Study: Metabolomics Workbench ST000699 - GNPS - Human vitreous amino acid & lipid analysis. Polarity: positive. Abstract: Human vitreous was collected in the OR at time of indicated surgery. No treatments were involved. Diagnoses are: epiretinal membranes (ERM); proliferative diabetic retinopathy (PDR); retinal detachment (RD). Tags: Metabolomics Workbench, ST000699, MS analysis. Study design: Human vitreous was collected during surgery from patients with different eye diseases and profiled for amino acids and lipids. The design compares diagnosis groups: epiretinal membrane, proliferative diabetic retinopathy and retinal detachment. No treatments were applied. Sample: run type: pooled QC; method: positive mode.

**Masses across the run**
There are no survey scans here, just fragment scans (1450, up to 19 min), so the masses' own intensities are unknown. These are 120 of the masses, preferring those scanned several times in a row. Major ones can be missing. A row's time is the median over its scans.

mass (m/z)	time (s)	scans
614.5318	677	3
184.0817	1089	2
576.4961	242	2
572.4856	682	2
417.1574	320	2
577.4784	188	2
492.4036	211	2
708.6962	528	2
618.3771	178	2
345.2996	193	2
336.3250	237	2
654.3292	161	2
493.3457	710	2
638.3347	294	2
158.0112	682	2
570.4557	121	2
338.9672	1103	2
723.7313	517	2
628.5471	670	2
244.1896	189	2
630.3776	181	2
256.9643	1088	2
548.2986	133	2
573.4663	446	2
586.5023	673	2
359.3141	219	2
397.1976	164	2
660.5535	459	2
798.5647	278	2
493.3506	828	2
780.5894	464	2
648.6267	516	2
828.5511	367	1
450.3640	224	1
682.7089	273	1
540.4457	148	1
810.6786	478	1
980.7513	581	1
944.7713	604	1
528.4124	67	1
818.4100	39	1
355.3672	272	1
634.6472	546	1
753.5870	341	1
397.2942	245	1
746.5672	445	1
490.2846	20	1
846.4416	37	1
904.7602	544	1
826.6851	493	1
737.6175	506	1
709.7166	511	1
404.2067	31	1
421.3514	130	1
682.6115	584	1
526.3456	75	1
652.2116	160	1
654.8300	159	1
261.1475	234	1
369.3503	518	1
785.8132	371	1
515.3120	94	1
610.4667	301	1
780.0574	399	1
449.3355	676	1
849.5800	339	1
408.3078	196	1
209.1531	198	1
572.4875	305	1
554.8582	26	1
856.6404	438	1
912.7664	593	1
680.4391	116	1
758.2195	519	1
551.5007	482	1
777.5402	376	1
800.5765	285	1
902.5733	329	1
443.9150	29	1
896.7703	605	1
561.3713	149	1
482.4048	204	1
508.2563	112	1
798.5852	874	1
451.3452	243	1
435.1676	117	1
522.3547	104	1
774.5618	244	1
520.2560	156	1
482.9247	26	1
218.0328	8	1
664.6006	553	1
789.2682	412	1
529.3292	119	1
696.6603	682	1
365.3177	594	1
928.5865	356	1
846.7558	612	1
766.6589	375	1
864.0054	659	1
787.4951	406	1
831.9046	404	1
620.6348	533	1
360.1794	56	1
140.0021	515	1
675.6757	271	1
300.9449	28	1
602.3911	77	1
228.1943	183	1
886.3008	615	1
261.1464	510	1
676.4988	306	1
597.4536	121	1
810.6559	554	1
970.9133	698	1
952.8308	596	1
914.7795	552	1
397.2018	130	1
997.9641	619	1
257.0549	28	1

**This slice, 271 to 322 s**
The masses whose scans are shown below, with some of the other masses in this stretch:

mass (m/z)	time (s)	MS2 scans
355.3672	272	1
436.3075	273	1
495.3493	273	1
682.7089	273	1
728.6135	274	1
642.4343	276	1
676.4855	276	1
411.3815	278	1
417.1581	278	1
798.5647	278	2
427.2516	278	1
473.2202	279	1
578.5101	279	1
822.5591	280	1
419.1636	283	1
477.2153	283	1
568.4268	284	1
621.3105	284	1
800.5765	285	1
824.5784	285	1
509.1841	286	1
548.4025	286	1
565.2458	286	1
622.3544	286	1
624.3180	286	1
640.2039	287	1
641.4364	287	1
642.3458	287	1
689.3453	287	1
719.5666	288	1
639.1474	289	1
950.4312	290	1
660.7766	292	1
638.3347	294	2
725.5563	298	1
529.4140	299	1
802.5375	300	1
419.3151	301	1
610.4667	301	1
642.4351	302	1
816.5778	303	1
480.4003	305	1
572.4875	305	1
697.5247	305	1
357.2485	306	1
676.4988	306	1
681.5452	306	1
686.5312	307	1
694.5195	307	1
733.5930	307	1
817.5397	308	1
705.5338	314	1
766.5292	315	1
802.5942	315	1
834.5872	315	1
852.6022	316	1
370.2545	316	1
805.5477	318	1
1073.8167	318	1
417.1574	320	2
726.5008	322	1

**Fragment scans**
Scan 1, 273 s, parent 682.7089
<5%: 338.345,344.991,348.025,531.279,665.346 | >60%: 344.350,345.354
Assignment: Tentative formulas, best first: C44H92NO3+ 0.44.

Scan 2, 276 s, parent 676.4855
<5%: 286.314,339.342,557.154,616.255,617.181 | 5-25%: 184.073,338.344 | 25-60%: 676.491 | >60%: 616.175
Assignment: Ion formula C36H71NO8P+; adduct and structure open. Some main peaks are unassigned, so the spectrum may be mixed.

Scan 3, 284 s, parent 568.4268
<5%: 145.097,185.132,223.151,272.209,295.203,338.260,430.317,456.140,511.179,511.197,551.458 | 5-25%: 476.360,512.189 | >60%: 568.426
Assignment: No annotation.

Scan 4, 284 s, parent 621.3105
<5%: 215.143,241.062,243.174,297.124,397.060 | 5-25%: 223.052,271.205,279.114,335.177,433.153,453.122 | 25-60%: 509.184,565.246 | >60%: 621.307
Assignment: C33H51O7P2+; most likely C33H50O7P2 as [M+H]+. No structure assigned.
Peak assignments:
  215.143 C15H19O+
  223.052 C11H12O3P+
  271.205 C19H27O+
  397.060 C17H19O7P2+
  433.153 C19H31O7P2+
  453.122 C21H27O7P2+
  509.184 C25H35O7P2+
  565.246 C29H43O7P2+
  621.307 C33H51O7P2+ (precursor)

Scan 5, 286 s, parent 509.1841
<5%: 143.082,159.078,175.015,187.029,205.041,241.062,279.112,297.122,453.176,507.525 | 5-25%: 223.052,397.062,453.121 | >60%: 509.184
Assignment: Likely metal adduct ion.

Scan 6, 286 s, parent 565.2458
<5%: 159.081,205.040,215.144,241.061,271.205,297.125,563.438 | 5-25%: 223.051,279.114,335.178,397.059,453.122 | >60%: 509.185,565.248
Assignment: Best ion formula, uncertain: C29H43O7P2+.
Peak assignments:
  215.144 C15H19O+
  223.051 C11H12O3P+
  271.205 C19H27O+
  397.059 C17H19O7P2+
  453.122 C21H27O7P2+
  509.185 C25H35O7P2+
  565.248 C29H43O7P2+ (precursor)

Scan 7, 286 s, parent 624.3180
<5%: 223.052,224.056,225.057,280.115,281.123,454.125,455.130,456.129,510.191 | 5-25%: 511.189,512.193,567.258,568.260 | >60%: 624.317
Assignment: Tentative formulas, best first: C32H50NO9S+ 0.11. Mass differences fit C4H8 to 568.260.

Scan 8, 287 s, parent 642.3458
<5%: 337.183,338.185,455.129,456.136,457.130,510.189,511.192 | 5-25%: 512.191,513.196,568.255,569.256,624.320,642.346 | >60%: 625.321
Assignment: Mass differences fit NH3 to 625.321.

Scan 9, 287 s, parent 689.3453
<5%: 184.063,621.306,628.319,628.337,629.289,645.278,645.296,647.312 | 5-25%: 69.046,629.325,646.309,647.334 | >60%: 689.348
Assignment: Mass differences fit C2H2O to 647.334, C2H4O2 to 629.325. By mass alone: 69.046 C3H5N2+.

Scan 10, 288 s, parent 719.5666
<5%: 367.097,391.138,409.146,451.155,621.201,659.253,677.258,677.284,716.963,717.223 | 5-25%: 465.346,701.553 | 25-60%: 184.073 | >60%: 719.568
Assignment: C39H80N2O7P+; most likely C39H79N2O7P as [M+H]+. No structure assigned.
Peak assignments:
  184.073 C5H15NO4P+
  465.346 C23H50N2O5P+
  701.553 C39H78N2O6P+
  719.568 C39H80N2O7P+ (precursor)

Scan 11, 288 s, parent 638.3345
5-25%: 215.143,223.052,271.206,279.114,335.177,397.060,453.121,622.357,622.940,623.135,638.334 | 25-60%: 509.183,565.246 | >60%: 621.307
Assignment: Best ion formula, uncertain: C33H54NO7P2+.
Peak assignments:
  215.143 C15H19O+
  223.052 C11H12O3P+
  271.206 C19H27O+
  397.060 C17H19O7P2+
  453.121 C21H27O7P2+
  509.183 C25H35O7P2+
  565.246 C29H43O7P2+
  621.307 C33H51O7P2+
  638.334 C33H54NO7P2+ (precursor)
Ranked candidates for C33H50O7P2 [M+NH4]+:
  CC(C)(C)c1ccc(OP2OCC3(CO2)COP(=O)(Oc2ccc(C(C)(C)C)cc2C(C)(C)C)OC3)c(C(C)(C)C)c1, p=30%
  something else, p=70%

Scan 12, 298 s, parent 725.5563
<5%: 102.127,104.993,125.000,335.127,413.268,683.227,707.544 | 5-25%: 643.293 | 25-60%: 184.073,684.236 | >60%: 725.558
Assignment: C41H78N2O6P+; most likely C41H77N2O6P as [M+H]+. No structure assigned.

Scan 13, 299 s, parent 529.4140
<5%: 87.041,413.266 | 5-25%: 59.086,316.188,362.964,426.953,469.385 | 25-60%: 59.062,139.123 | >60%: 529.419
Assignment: By mass alone: 139.123 C8H15N2+, 59.086 C4H11+.

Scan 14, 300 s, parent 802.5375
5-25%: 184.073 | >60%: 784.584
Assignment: Best ion formula, uncertain: C46H77NO8P+. Some main peaks are unassigned, so the spectrum may be mixed.

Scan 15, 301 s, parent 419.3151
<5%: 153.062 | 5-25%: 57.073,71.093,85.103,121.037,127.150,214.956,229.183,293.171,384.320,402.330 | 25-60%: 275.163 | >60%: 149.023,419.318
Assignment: Best ion formula, uncertain: C26H43O4+. This ion alone may not settle the call.
Peak assignments:
  149.023 C8H5O3+
  275.163 C17H23O3+
  419.318 C26H43O4+ (precursor)

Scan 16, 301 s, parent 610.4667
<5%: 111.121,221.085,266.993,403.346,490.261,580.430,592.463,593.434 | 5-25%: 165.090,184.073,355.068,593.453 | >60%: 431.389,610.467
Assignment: [M+NH4]+ of C35H60O7; a weak lead is Cc1c(C)c2c(c(C)c1OC1OC(CO)C(O)C(O)C1O)CCC(C)(CCCC(C)CCCC(C)CCCC(C)C)O2 or something close to it. Class: Prenol lipids.
Peak assignments:
  165.090 C10H13O2+
  431.389 C29H51O2+
  610.467 C35H64NO7+ (precursor)

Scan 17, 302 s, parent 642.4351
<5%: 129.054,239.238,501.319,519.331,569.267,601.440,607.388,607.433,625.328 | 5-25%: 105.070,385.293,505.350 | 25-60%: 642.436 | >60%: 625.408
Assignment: Best ion formula, uncertain: C38H60NO7+.
Peak assignments:
  105.070 C8H9+
  385.293 C22H41O5+
  505.350 C30H49O6+
  519.331 C30H47O7+
  625.408 C38H57O7+
  642.436 C38H60NO7+ (precursor)
Ranked candidates for C38H56O7 [M+NH4]+:
  CCCCCCCCCCCCCCCC(=O)OCC(O)C1OC(c2ccc(C)cc2)OC2COC(c3ccc(C)cc3)OC21 (in silico), p=10%
  something else, p=90%

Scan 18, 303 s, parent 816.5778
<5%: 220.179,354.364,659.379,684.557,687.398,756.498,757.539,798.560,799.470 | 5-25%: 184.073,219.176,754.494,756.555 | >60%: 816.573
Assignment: Mass differences fit C2H4O2 to 756.555.

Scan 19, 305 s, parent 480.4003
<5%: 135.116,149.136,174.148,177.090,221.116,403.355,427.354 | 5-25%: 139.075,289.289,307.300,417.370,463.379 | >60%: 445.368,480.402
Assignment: C29H54NO4+; most likely C29H50O4 as [M+NH4]+. No structure assigned.
Peak assignments:
  139.075 C8H11O2+
  289.289 C21H37+
  307.300 C21H39O+
  417.370 C28H49O2+
  427.354 C29H47O2+
  445.368 C29H49O3+
  463.379 C29H51O4+
  480.402 C29H54NO4+ (precursor)
Ranked candidates for C29H50O4 [M+NH4]+:
  Alpha-Tocospiro A, CC(=O)C1(O)C(C)=C(C)C(=O)C12CCC(C)(CCCC(C)CCCC(C)CCCC(C)C)O2, p=19%
  CC1=C(C)C(=O)C2(CCC(C)(O)CCCC(C)CCCC(C)CCCC(C)C)OC2(C)C1=O, p=12%
  CC(=O)C12OC(C)(CCCC(C)CCCC(C)CCCC(C)C)CCC1(O)C(=O)C(C)=C2C, p=7%
  something else, p=62%

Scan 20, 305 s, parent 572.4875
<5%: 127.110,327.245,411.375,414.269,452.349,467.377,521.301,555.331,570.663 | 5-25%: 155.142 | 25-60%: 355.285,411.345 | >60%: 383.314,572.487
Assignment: Lipid: TG 30:0 (C33H62O6, [M+NH4]+).
Peak assignments:
  155.142 C10H19O+
  355.285 C21H39O4+
  383.314 C23H43O4+
  411.345 C25H47O4+
  572.487 C33H66NO6+ (precursor)

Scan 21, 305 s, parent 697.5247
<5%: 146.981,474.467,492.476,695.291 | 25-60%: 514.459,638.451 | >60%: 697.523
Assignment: [M+Na]+ of SM 32:1;O2, C37H75N2O6P.
Peak assignments:
  638.451 C34H66NNaO6P+
  697.523 C37H75N2NaO6P+ (precursor)

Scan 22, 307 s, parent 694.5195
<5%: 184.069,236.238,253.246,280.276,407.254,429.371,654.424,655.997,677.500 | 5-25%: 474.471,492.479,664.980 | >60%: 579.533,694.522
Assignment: Likely inorganic or metal-containing ion. A better scan would help confirm this.

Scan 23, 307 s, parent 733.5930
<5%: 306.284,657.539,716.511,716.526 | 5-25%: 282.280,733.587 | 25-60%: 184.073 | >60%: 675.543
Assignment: Tentative formulas, best first: C40H81N2O9+ 0.15.

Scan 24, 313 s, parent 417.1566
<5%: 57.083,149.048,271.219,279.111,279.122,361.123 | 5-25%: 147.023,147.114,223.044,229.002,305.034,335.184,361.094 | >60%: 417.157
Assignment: [M+H]+ of C19H30O6P2; best candidate, uncertain: CC(C)(C)c1ccc(OP2OCC3(COP(O)OC3)CO2)c(C(C)(C)C)c1. A better scan would help confirm this.
Peak assignments:
  229.002 C5H11O6P2+
  279.111 C8H25O6P2+
  305.034 C11H15O6P2+
  361.094 C15H23O6P2+
  417.157 C19H31O6P2+ (precursor)
Ranked candidates for C19H30O6P2 [M+H]+:
  CC(C)(C)c1ccc(OP2OCC3(COP(O)OC3)CO2)c(C(C)(C)C)c1, p=52%
  something else, p=48%

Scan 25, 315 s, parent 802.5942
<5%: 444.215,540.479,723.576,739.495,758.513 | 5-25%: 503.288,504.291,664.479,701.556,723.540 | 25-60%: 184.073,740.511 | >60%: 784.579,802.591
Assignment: Tentatively the lipid PC 36:2;O (C44H84NO9P, [M+H]+). A better scan would help confirm this.
Peak assignments:
  184.073 C5H15NO4P+
  784.579 C44H83NO8P+
  802.591 C44H85NO9P+ (precursor)

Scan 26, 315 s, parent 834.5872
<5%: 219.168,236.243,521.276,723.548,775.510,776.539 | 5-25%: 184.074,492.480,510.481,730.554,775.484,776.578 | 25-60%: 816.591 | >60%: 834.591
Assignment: Mass differences fit C3H9N to 775.510, C12H20O10 to 510.481.

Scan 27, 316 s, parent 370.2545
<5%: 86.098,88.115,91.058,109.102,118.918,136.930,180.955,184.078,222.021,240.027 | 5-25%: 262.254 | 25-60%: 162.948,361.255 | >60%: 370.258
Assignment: By mass alone: 109.102 C8H13+, 86.098 C5H12N+.

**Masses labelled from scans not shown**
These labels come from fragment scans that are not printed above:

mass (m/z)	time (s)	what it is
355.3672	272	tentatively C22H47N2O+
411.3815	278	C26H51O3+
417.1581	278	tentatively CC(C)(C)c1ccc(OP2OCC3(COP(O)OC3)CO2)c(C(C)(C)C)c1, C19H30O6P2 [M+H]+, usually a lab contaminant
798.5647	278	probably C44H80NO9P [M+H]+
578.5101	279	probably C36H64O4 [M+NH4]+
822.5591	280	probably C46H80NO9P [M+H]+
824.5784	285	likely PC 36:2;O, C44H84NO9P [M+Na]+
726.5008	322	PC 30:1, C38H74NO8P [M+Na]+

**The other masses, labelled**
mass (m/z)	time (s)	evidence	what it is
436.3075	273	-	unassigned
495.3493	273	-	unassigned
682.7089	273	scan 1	unassigned
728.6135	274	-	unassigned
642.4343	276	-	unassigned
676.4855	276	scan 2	probably C36H71NO8P+ (the spectrum may be mixed)
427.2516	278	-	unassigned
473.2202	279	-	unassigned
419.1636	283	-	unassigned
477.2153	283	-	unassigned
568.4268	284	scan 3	unassigned
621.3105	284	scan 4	probably C33H50O7P2 [M+H]+
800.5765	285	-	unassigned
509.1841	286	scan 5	probably a metal adduct ion
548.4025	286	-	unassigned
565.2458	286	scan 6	tentatively C29H43O7P2+
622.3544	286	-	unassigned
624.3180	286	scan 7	unassigned
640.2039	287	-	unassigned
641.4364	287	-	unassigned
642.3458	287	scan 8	unassigned
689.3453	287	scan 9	unassigned
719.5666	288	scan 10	probably C39H79N2O7P [M+H]+
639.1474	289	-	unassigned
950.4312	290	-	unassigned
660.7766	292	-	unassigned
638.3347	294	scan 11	tentatively C33H54NO7P2+
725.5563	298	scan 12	probably C41H77N2O6P [M+H]+
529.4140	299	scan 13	unassigned
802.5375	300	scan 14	tentatively C46H77NO8P+ (the spectrum may be mixed)
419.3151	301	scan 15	tentatively C26H43O4+
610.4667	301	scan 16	tentatively Cc1c(C)c2c(c(C)c1OC1OC(CO)C(O)C(O)C1O)CCC(C)(CCCC(C)CCCC(C)CCCC(C)C)O2 or an isomer, C35H60O7 [M+NH4]+
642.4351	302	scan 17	tentatively C38H60NO7+
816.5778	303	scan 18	unassigned
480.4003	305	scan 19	probably C29H50O4 [M+NH4]+
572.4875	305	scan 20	TG 30:0, C33H62O6 [M+NH4]+
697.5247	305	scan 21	SM 32:1;O2, C37H75N2O6P [M+Na]+
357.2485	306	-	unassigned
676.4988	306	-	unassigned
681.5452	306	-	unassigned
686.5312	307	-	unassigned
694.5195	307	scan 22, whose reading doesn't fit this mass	unassigned
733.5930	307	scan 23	unassigned
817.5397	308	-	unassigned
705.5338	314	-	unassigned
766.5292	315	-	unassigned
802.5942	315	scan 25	tentatively PC 36:2;O, C44H84NO9P [M+H]+
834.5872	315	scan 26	unassigned
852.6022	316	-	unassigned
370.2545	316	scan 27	unassigned
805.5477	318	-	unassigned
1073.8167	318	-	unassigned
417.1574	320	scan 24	tentatively CC(C)(C)c1ccc(OP2OCC3(COP(O)OC3)CO2)c(C(C)(C)C)c1, C19H30O6P2 [M+H]+, usually a lab contaminant